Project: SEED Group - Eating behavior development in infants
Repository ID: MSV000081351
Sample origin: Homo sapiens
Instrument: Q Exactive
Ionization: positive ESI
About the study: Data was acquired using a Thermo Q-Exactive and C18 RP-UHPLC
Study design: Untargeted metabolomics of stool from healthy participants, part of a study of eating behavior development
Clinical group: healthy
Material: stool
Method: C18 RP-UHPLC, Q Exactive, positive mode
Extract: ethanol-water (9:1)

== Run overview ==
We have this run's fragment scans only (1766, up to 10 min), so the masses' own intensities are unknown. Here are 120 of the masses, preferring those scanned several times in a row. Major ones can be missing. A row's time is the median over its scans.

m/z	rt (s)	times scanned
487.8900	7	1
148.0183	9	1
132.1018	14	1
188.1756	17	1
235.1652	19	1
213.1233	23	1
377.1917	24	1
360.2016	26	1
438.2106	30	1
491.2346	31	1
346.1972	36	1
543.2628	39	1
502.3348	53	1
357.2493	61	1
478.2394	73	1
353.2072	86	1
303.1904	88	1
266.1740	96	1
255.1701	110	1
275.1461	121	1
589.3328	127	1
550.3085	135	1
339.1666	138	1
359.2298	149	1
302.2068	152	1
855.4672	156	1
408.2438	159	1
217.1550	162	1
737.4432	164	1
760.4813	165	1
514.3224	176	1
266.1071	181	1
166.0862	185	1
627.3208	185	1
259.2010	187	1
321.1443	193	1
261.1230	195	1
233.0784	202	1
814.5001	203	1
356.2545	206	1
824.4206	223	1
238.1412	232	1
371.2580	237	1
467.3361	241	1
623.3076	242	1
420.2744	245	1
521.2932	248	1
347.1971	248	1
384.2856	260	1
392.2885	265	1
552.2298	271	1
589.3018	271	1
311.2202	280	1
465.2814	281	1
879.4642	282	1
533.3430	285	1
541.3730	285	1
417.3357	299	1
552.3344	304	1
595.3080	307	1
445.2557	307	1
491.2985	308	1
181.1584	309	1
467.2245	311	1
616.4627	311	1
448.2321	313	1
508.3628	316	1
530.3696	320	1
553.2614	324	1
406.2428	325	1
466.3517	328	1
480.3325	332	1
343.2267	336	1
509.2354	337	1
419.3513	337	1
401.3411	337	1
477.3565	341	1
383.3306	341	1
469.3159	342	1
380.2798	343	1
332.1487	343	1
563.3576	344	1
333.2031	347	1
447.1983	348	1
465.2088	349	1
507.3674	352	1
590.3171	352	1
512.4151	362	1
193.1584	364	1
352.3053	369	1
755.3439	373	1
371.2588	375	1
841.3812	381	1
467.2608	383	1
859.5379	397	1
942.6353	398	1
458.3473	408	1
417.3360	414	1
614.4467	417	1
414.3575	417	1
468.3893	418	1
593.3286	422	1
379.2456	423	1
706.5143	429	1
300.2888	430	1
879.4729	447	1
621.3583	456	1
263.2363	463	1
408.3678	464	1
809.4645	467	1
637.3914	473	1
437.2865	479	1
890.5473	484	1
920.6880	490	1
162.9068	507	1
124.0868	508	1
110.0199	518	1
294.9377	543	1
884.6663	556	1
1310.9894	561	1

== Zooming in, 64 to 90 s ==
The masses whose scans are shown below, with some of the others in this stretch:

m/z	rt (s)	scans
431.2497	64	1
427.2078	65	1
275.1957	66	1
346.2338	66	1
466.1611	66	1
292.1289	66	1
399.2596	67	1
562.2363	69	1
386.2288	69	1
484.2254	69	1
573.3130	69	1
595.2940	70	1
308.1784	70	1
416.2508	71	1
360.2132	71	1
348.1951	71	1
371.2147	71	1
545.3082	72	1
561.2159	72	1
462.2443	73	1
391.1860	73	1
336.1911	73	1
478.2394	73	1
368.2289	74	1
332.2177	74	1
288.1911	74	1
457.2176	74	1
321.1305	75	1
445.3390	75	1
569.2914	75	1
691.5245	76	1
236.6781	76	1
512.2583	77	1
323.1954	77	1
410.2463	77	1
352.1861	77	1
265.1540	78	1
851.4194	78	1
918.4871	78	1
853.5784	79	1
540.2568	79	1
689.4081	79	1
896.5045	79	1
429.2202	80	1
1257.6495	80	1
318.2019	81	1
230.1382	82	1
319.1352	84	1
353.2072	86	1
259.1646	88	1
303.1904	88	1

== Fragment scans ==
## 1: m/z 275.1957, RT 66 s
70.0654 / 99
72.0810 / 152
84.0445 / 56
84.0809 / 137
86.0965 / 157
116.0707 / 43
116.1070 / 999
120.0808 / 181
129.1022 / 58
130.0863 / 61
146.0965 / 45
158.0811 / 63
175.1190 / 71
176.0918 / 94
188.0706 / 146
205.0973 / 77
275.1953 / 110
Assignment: Ion C13H27N2O4+, likely [M+H]+ of C13H26N2O4; structure open.
Annotated peaks:
  275.1953 C13H27N2O4+ precursor
  176.0918 C7H14NO4+ (loss of C6H13N)
  158.0811 C7H12NO3+
  146.0965 C10H12N+
  130.0863 C6H12NO2+
  129.1022 C6H13N2O+
  120.0808 C8H10N+
  116.1070 C6H14NO+
  116.0707 C5H10NO2+
  86.0965 C5H12N+
  84.0809 C5H10N+
  84.0445 C4H6NO+
  72.0810 C4H10N+
  70.0654 C4H8N+

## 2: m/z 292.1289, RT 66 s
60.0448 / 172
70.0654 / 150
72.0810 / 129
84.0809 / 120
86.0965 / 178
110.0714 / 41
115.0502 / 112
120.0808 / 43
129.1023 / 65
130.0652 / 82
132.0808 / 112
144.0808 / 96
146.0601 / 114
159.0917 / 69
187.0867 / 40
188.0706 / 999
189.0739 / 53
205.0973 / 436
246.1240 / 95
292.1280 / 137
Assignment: The ion is C14H18N3O4+. Class: Carboxylic acids and derivatives.
Annotated peaks:
  292.1280 C14H18N3O4+ precursor
  246.1240 C13H16N3O2+ (loss of CH2O2)
  205.0973 C11H13N2O2+ (loss of C3H5NO2)
  188.0706 C11H10NO2+
  187.0867 C11H11N2O+
  159.0917 C10H11N2+
  146.0601 C9H8NO+
  144.0808 C10H10N+
  132.0808 C9H10N+
  130.0652 C9H8N+
  129.1023 C6H13N2O+
  120.0808 C8H10N+
  115.0502 C4H7N2O2+
  110.0714 C5H8N3+
  86.0965 C5H12N+
  84.0809 C5H10N+
  72.0810 C4H10N+
  70.0654 C4H8N+
  60.0448 C2H6NO+

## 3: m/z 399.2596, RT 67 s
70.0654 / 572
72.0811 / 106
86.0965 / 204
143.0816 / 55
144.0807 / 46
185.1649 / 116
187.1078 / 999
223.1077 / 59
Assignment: Ion C19H35N4O5+, likely [M+H]+ of C19H34N4O5; structure open.
Annotated peaks:
  223.1077 C11H15N2O3+
  187.1078 C8H15N2O3+
  185.1649 C10H21N2O+
  144.0807 C10H10N+
  143.0816 C6H11N2O2+
  86.0965 C5H12N+
  72.0811 C4H10N+
  70.0654 C4H8N+
Chance of each structure for C19H34N4O5 [M+H]+:
  0.06 CC(C)CC(N)C(=O)NC(C(=O)N1CCCC1C(=O)NC(C)C(=O)O)C(C)C (in silico)
  0.04 CCC(C)C(N)C(=O)NC(C(=O)N1CCCC1C(=O)NC(C)C(=O)O)C(C)C (in silico)
  0.04 CCC(C)C(NC(=O)C(N)C(C)C)C(=O)N1CCCC1C(=O)NC(C)C(=O)O (in silico)
  0.86 other

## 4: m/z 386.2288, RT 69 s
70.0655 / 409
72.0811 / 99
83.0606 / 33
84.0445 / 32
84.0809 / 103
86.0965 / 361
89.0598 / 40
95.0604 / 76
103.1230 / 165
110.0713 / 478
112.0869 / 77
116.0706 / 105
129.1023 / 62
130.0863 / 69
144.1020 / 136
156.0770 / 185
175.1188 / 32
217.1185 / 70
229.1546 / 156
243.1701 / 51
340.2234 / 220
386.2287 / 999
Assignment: Ion C18H32N3O6+, likely [M+H]+ of C18H31N3O6; structure open.
Annotated peaks:
  386.2287 C18H32N3O6+ precursor
  340.2234 C17H30N3O4+ (loss of CH2O2)
  243.1701 C12H23N2O3+
  229.1546 C11H21N2O3+
  217.1185 C9H17N2O4+
  156.0770 C6H10N3O2+
  144.1020 C7H14NO2+
  130.0863 C6H12NO2+
  129.1023 C6H13N2O+
  116.0706 C5H10NO2+
  112.0869 C5H10N3+
  110.0713 C5H8N3+
  103.1230 C5H15N2+
  95.0604 C5H7N2+
  89.0598 C4H9O2+
  86.0965 C5H12N+
  84.0809 C5H10N+
  84.0445 C4H6NO+
  83.0606 C4H7N2+
  72.0811 C4H10N+
  70.0655 C4H8N+

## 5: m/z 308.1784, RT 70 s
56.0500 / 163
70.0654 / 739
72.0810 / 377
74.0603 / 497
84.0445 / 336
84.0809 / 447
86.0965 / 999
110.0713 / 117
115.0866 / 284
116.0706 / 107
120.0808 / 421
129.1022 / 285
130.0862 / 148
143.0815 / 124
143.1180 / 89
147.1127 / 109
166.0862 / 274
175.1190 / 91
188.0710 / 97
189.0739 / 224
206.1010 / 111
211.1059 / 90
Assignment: Candidate ion formulas, none certain: C16H26N3OS+ 0.22. By mass alone: 143.1180 C7H15N2O+, 129.1022 C6H13N2O+, 120.0808 C8H10N+, 115.0866 C5H11N2O+, 86.0965 C5H12N+, 84.0809 C5H10N+, 84.0445 C4H6NO+, 74.0603 C3H8NO+, 72.0810 C4H10N+, 70.0654 C4H8N+, 56.0500 C3H6N+. Possible markers: 120.0808 (phenylalanine immonium), 86.0965 (leucine or isoleucine immonium), 84.0809 (lysine or pipecolate immonium).

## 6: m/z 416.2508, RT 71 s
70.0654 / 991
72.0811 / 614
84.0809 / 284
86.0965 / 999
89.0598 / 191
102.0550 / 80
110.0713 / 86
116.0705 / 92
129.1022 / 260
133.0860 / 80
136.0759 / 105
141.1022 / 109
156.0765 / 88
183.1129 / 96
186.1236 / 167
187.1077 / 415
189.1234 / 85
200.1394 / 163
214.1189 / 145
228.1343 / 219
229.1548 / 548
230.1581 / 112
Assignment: Best ion formula, uncertain: C18H34N5O6+.
Annotated peaks:
  229.1548 C11H21N2O3+
  228.1343 C10H18N3O3+
  214.1189 C9H16N3O3+
  200.1394 C9H18N3O2+
  189.1234 C8H17N2O3+
  187.1077 C8H15N2O3+
  186.1236 C8H16N3O2+
  183.1129 C9H15N2O2+
  156.0765 C6H10N3O2+
  141.1022 C7H13N2O+
  136.0759 C8H10NO+
  133.0860 C6H13O3+
  129.1022 C6H13N2O+
  116.0705 C5H10NO2+
  110.0713 C5H8N3+
  102.0550 C4H8NO2+
  89.0598 C4H9O2+
  86.0965 C5H12N+
  84.0809 C5H10N+
  72.0811 C4H10N+
  70.0654 C4H8N+

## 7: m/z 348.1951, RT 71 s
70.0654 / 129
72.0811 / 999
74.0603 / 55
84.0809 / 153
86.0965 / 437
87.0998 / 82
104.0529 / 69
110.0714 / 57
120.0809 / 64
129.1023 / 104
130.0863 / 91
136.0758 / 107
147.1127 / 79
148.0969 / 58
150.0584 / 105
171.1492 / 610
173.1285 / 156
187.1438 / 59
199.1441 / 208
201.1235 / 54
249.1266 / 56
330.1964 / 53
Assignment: [M+H]+ of C15H29N3O4S; a weak lead is Val-Val-Met, CSCCC(NC(=O)C(NC(=O)C(N)C(C)C)C(C)C)C(=O)O or something close to it.
Annotated peaks:
  249.1266 C10H21N2O3S+ (loss of C5H9NO)
  201.1235 C9H17N2O3+
  199.1441 C10H19N2O2+
  187.1438 C9H19N2O2+
  173.1285 C8H17N2O2+
  171.1492 C9H19N2O+
  150.0584 C5H12NO2S+
  148.0969 C6H14NO3+
  147.1127 C6H15N2O2+
  136.0758 C8H10NO+
  130.0863 C6H12NO2+
  129.1023 C6H13N2O+
  120.0809 C8H10N+
  110.0714 C5H8N3+
  104.0529 C4H10NS+
  86.0965 C5H12N+
  84.0809 C5H10N+
  74.0603 C3H8NO+
  72.0811 C4H10N+
  70.0654 C4H8N+

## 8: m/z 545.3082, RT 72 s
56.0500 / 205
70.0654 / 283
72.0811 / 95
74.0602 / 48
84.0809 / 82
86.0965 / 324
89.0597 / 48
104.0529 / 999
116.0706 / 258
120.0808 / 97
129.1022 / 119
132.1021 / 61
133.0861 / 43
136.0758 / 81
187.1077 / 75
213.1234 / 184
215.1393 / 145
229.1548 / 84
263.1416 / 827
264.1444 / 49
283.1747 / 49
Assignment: Best ion formula, uncertain: C27H41N6O6+. This ion alone may not settle the call.
Annotated peaks:
  229.1548 C11H21N2O3+
  215.1393 C10H19N2O3+
  213.1234 C10H17N2O3+
  187.1077 C8H15N2O3+
  136.0758 C8H10NO+
  132.1021 C6H14NO2+
  129.1022 C6H13N2O+
  120.0808 C8H10N+
  116.0706 C5H10NO2+
  86.0965 C5H12N+
  84.0809 C5H10N+
  74.0602 C3H8NO+
  72.0811 C4H10N+
  70.0654 C4H8N+
  56.0500 C3H6N+

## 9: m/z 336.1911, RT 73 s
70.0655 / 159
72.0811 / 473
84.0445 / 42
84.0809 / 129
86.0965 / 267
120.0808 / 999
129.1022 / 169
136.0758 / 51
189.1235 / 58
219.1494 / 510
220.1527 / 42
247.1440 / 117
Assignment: Ion C17H26N3O4+, likely [M+H]+ of C17H25N3O4; structure open.
Annotated peaks:
  247.1440 C14H19N2O2+ (loss of C3H7NO2)
  219.1494 C13H19N2O+
  189.1235 C8H17N2O3+
  136.0758 C8H10NO+
  129.1022 C6H13N2O+
  120.0808 C8H10N+
  86.0965 C5H12N+
  84.0809 C5H10N+
  84.0445 C4H6NO+
  72.0811 C4H10N+
  70.0655 C4H8N+
Chance of each structure for C17H25N3O4 [M+H]+:
  0.45 Phe-Val-Ala, CC(NC(=O)C(NC(=O)C(N)Cc1ccccc1)C(C)C)C(=O)O
  0.08 Phe-Ala-Val, CC(NC(=O)C(N)Cc1ccccc1)C(=O)NC(C(=O)O)C(C)C
  0.47 other

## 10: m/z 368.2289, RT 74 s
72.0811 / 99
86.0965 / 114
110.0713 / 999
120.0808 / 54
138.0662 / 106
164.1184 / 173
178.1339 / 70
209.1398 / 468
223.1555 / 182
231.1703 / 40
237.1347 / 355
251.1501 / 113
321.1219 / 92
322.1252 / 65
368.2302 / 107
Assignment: Ion C17H30N5O4+, likely [M+H]+ of C17H29N5O4; structure open.
Annotated peaks:
  368.2302 C17H30N5O4+ precursor
  251.1501 C12H19N4O2+
  237.1347 C11H17N4O2+
  231.1703 C11H23N2O3+
  223.1555 C11H19N4O+
  209.1398 C10H17N4O+
  178.1339 C10H16N3+
  164.1184 C9H14N3+
  138.0662 C6H8N3O+
  120.0808 C8H10N+
  110.0713 C5H8N3+
  86.0965 C5H12N+
  72.0811 C4H10N+
Chance of each structure for C17H29N5O4 [M+H]+:
  0.12 CC(C)CC(NC(=O)C(NC(=O)C(N)Cc1cnc[nH]1)C(C)C)C(=O)O
  0.09 CCC(C)C(NC(=O)C(NC(=O)C(N)Cc1cnc[nH]1)C(C)C)C(=O)O
  0.79 other

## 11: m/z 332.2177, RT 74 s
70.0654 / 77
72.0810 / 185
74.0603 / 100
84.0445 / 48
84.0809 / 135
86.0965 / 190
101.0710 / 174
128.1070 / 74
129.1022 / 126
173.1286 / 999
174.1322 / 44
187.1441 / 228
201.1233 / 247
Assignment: Ion C15H30N3O5+, likely [M+H]+ of C15H29N3O5; structure open.
Annotated peaks:
  201.1233 C9H17N2O3+
  187.1441 C9H19N2O2+
  173.1286 C8H17N2O2+
  129.1022 C6H13N2O+
  128.1070 C7H14NO+
  101.0710 C4H9N2O+
  86.0965 C5H12N+
  84.0809 C5H10N+
  84.0445 C4H6NO+
  74.0603 C3H8NO+
  72.0810 C4H10N+
  70.0654 C4H8N+
Chance of each structure for C15H29N3O5 [M+H]+:
  0.20 Thr-Val-Leu, CC(C)CC(NC(=O)C(NC(=O)C(N)C(C)O)C(C)C)C(=O)O
  0.14 Thr-Val-Ile, CCC(C)C(NC(=O)C(NC(=O)C(N)C(C)O)C(C)C)C(=O)O
  0.66 other

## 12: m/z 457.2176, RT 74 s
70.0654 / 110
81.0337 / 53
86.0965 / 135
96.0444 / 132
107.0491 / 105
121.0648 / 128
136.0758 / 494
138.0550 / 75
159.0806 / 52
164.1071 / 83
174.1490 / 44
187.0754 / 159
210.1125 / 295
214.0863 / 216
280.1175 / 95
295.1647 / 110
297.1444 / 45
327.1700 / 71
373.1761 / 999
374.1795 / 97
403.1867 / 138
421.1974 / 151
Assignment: Ion C21H33N2O9+, likely [M+H]+ of C21H32N2O9; structure open.
Annotated peaks:
  421.1974 C21H29N2O7+ (loss of 2 H2O)
  403.1867 C21H27N2O6+ (loss of 3 H2O)
  373.1761 C20H25N2O5+
  327.1700 C19H23N2O3+
  297.1444 C14H21N2O5+
  295.1647 C15H23N2O4+
  280.1175 C14H18NO5+
  214.0863 C13H12NO2+
  210.1125 C11H16NO3+
  187.0754 C12H11O2+
  174.1490 C9H20NO2+
  164.1071 C10H14NO+
  159.0806 C11H11O+
  138.0550 C7H8NO2+
  136.0758 C8H10NO+
  121.0648 C8H9O+
  107.0491 C7H7O+
  96.0444 C5H6NO+
  86.0965 C5H12N+
  81.0337 C5H5O+
  70.0654 C4H8N+

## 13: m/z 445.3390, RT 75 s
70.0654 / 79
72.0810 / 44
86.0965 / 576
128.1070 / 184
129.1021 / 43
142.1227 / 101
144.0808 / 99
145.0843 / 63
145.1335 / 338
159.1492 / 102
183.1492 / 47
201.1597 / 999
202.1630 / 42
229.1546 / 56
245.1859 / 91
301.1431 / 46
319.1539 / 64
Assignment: Candidate ion formulas, none certain: C22H45N4O5+ 0.09. By mass alone: 159.1492 C8H19N2O+, 145.1335 C7H17N2O+, 144.0808 C10H10N+, 142.1227 C8H16NO+, 128.1070 C7H14NO+, 86.0965 C5H12N+, 70.0654 C4H8N+. Possible markers: 86.0965 (leucine or isoleucine immonium).

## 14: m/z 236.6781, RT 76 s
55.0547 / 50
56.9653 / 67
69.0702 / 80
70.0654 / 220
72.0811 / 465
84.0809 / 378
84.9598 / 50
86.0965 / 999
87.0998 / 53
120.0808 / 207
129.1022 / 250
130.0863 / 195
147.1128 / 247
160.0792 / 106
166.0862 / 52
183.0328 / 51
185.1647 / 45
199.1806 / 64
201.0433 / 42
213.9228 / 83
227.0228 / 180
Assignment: No confident match or formula.

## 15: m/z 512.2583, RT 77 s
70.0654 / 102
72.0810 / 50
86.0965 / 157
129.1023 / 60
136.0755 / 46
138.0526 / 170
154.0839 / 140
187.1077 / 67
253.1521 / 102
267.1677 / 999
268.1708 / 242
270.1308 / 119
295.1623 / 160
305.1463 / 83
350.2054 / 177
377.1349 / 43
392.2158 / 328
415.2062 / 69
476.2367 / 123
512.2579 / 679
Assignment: Ion C22H39N3NaO9+, likely [M+Na]+ of C22H39N3O9; structure open. Class: Carboxylic acids and derivatives. A better scan would help confirm this.
Annotated peaks:
  512.2579 C22H39N3NaO9+ precursor
  392.2158 C18H31N3NaO5+
  350.2054 C16H29N3NaO4+
  305.1463 C14H22N2NaO4+
  295.1623 C13H24N2NaO4+
  267.1677 C12H24N2NaO3+
  253.1521 C11H22N2NaO3+
  187.1077 C8H15N2O3+
  154.0839 C6H13NNaO2+
  138.0526 C5H9NNaO2+
  136.0755 C8H10NO+
  129.1023 C6H13N2O+
  86.0965 C5H12N+
  72.0810 C4H10N+
  70.0654 C4H8N+

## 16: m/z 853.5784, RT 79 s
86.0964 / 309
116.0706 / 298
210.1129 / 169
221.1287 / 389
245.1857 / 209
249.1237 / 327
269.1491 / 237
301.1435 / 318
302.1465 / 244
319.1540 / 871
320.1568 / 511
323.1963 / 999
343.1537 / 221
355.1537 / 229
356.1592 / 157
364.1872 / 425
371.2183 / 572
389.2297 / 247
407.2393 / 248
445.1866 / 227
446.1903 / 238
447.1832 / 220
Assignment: By mass alone: 116.0706 C5H10NO2+, 86.0964 C5H12N+. Possible markers: 86.0964 (leucine or isoleucine immonium).

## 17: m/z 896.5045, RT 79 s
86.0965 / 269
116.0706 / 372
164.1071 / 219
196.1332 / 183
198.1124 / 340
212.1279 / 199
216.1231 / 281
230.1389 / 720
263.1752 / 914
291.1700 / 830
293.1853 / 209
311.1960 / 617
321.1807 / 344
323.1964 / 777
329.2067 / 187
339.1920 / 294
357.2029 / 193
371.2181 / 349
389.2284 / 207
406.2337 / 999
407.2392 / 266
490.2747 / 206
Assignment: By mass alone: 164.1071 C10H14NO+, 116.0706 C5H10NO2+, 86.0965 C5H12N+. Possible markers: 86.0965 (leucine or isoleucine immonium).

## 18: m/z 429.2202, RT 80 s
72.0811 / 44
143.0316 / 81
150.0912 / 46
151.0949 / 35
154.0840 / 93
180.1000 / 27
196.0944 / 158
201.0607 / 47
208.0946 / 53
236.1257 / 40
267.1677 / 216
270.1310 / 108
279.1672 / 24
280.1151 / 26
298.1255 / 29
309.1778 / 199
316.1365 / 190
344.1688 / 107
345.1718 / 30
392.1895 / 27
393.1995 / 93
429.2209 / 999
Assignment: Ion C18H34N2NaO8+, likely [M+Na]+ of C18H34N2O8; structure open.
Annotated peaks:
  429.2209 C18H34N2NaO8+ precursor
  316.1365 C12H23NNaO7+
  309.1778 C14H26N2NaO4+
  298.1255 C12H21NNaO6+
  280.1151 C12H19NNaO5+
  279.1672 C13H24N2NaO3+
  270.1310 C11H21NNaO5+
  267.1677 C12H24N2NaO3+
  236.1257 C11H19NNaO3+
  208.0946 C9H15NNaO3+
  201.0607 C5H13O8+
  196.0944 C8H15NNaO3+
  180.1000 C8H15NNaO2+
  154.0840 C6H13NNaO2+
  150.0912 C9H12NO+
  143.0316 C4H8NaO4+
  72.0811 C4H10N+

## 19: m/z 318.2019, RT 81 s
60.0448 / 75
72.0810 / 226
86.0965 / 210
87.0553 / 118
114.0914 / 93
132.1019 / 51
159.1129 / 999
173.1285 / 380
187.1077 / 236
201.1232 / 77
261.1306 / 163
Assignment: Ion C14H28N3O5+, likely [M+H]+ of C14H27N3O5; structure open. Class: Carboxylic acids and derivatives.
Annotated peaks:
  201.1232 C9H17N2O3+
  187.1077 C8H15N2O3+
  173.1285 C8H17N2O2+
  159.1129 C7H15N2O2+
  132.1019 C6H14NO2+
  114.0914 C6H12NO+
  87.0553 C3H7N2O+
  86.0965 C5H12N+
  72.0810 C4H10N+
  60.0448 C2H6NO+
Chance of each structure for C14H27N3O5 [M+H]+:
  0.20 Ser-Val-Ile, CCC(C)C(NC(=O)C(NC(=O)C(N)CO)C(C)C)C(=O)O
  0.15 Ser-Val-Leu, CC(C)CC(NC(=O)C(NC(=O)C(N)CO)C(C)C)C(=O)O
  0.07 Ser-Leu-Val, CC(C)CC(NC(=O)C(N)CO)C(=O)NC(C(=O)O)C(C)C
  0.58 other

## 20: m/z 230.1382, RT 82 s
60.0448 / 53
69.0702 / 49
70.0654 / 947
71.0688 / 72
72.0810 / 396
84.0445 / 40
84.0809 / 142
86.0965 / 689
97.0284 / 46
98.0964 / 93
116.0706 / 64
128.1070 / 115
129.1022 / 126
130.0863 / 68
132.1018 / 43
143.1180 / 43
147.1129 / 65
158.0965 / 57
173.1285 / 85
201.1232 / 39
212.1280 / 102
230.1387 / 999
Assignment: The ion is C11H20NO4+.
Annotated peaks:
  230.1387 C11H20NO4+ precursor
  212.1280 C11H18NO3+ (loss of H2O)
  158.0965 C11H12N+
  132.1018 C6H14NO2+ (loss of C5H6O2)
  130.0863 C6H12NO2+
  128.1070 C7H14NO+
  116.0706 C5H10NO2+
  98.0964 C6H12N+
  97.0284 C5H5O2+
  86.0965 C5H12N+
  84.0809 C5H10N+
  84.0445 C4H6NO+
  72.0810 C4H10N+
  70.0654 C4H8N+
  69.0702 C5H9+
  60.0448 C2H6NO+

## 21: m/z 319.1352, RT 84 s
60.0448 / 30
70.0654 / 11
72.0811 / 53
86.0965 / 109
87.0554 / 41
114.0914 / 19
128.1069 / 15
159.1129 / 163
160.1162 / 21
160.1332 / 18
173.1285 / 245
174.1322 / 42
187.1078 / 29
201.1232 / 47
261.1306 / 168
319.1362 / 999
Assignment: By mass alone: 114.0914 C6H12NO+, 87.0554 C3H7N2O+, 86.0965 C5H12N+, 72.0811 C4H10N+, 60.0448 C2H6NO+. Possible markers: 86.0965 (leucine or isoleucine immonium).

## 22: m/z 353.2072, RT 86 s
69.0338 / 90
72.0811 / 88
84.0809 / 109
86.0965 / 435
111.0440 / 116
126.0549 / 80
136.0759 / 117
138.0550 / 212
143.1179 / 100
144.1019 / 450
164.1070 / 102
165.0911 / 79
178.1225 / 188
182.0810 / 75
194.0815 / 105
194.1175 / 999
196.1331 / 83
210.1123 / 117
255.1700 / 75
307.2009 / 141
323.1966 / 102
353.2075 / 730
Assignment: Ion C18H29N2O5+, likely [M+H]+ of C18H28N2O5; structure open.
Annotated peaks:
  353.2075 C18H29N2O5+ precursor
  323.1966 C17H27N2O4+ (loss of CH2O)
  307.2009 C17H27N2O3+ (loss of CH2O2)
  255.1700 C13H23N2O3+ (loss of C5H6O2)
  210.1123 C11H16NO3+
  196.1331 C11H18NO2+
  194.1175 C11H16NO2+
  194.0815 C10H12NO3+
  182.0810 C9H12NO3+
  178.1225 C11H16NO+
  165.0911 C10H13O2+
  164.1070 C10H14NO+
  144.1019 C7H14NO2+
  143.1179 C7H15N2O+
  138.0550 C7H8NO2+
  136.0759 C8H10NO+
  126.0549 C6H8NO2+
  111.0440 C6H7O2+
  86.0965 C5H12N+
  84.0809 C5H10N+
  72.0811 C4H10N+
  69.0338 C4H5O+

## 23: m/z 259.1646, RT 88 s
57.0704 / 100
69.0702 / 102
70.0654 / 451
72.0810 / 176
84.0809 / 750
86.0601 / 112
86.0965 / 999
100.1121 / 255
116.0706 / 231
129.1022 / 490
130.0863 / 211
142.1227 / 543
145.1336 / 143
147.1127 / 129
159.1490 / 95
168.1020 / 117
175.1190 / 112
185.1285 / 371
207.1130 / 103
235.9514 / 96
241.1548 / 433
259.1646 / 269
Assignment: Ion C12H23N2O4+, likely [M+H]+ of C12H22N2O4; structure open.
Annotated peaks:
  259.1646 C12H23N2O4+ precursor
  241.1548 C12H21N2O3+ (loss of H2O)
  207.1130 C11H15N2O2+
  185.1285 C9H17N2O2+ (loss of C3H6O2)
  168.1020 C9H14NO2+ (loss of C3H9NO2)
  159.1490 C8H19N2O+
  147.1127 C6H15N2O2+
  145.1336 C7H17N2O+
  142.1227 C8H16NO+
  130.0863 C6H12NO2+
  129.1022 C6H13N2O+
  116.0706 C5H10NO2+
  100.1121 C6H14N+
  86.0965 C5H12N+
  86.0601 C4H8NO+
  84.0809 C5H10N+
  72.0810 C4H10N+
  70.0654 C4H8N+
  69.0702 C5H9+
  57.0704 C4H9+

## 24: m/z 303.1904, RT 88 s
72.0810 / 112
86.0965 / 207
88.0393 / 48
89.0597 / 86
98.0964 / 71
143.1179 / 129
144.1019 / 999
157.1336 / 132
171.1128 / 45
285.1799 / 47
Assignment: Ion C14H27N2O5+, likely [M+H]+ of C14H26N2O5; structure open.
Annotated peaks:
  285.1799 C14H25N2O4+ (loss of H2O)
  171.1128 C8H15N2O2+
  157.1336 C8H17N2O+
  144.1019 C7H14NO2+
  143.1179 C7H15N2O+
  98.0964 C6H12N+
  89.0597 C4H9O2+
  88.0393 C3H6NO2+
  86.0965 C5H12N+
  72.0810 C4H10N+

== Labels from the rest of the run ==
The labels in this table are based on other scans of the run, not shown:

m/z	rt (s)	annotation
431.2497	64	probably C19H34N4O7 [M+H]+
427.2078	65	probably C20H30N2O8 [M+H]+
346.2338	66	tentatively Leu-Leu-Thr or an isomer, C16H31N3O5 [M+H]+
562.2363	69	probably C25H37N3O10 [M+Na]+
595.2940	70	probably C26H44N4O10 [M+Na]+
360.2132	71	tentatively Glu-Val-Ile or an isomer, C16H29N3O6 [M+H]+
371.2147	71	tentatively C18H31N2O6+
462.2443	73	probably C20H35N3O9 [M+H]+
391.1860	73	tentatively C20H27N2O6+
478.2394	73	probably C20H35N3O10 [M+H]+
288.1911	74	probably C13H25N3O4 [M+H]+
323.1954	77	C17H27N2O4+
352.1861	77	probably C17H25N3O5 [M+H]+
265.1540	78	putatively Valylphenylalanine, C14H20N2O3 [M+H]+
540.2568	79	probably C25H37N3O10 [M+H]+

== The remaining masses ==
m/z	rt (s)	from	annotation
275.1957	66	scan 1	probably C13H26N2O4 [M+H]+
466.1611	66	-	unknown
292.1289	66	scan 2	C14H18N3O4+
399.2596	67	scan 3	probably C19H34N4O5 [M+H]+
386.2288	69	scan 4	probably C18H31N3O6 [M+H]+
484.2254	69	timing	probably [M+Na]+ of the molecule that gives 462.2443 (C20H35N3O9)
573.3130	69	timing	probably [M+H]+ of the molecule that gives 595.2940 (C26H44N4O10)
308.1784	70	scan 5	unknown
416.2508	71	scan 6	tentatively C18H34N5O6+
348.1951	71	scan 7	tentatively Val-Val-Met or an isomer, C15H29N3O4S [M+H]+
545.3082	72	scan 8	tentatively C27H41N6O6+
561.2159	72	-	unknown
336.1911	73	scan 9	probably C17H25N3O4 [M+H]+
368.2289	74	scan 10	probably C17H29N5O4 [M+H]+
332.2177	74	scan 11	probably C15H29N3O5 [M+H]+
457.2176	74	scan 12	probably C21H32N2O9 [M+H]+
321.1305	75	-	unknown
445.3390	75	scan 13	unknown
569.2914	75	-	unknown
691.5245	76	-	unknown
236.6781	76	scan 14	unknown
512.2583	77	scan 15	probably C22H39N3O9 [M+Na]+
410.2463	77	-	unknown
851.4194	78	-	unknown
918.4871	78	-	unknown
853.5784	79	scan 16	unknown
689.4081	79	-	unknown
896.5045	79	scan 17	unknown
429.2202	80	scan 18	probably C18H34N2O8 [M+Na]+
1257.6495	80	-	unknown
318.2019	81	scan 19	probably C14H27N3O5 [M+H]+
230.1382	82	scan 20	C11H20NO4+
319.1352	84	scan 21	unknown
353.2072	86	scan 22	probably C18H28N2O5 [M+H]+
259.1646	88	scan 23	probably C12H22N2O4 [M+H]+
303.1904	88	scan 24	probably C14H26N2O5 [M+H]+

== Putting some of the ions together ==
- At 70 s, 2 masses probably come from one molecule, C26H44N4O10: 595.2940 [M+Na]+ and 573.3130 [M+H]+.
- At 73 s, 2 masses probably come from one molecule, C20H35N3O9: 462.2443 [M+H]+ and 484.2254 [M+Na]+.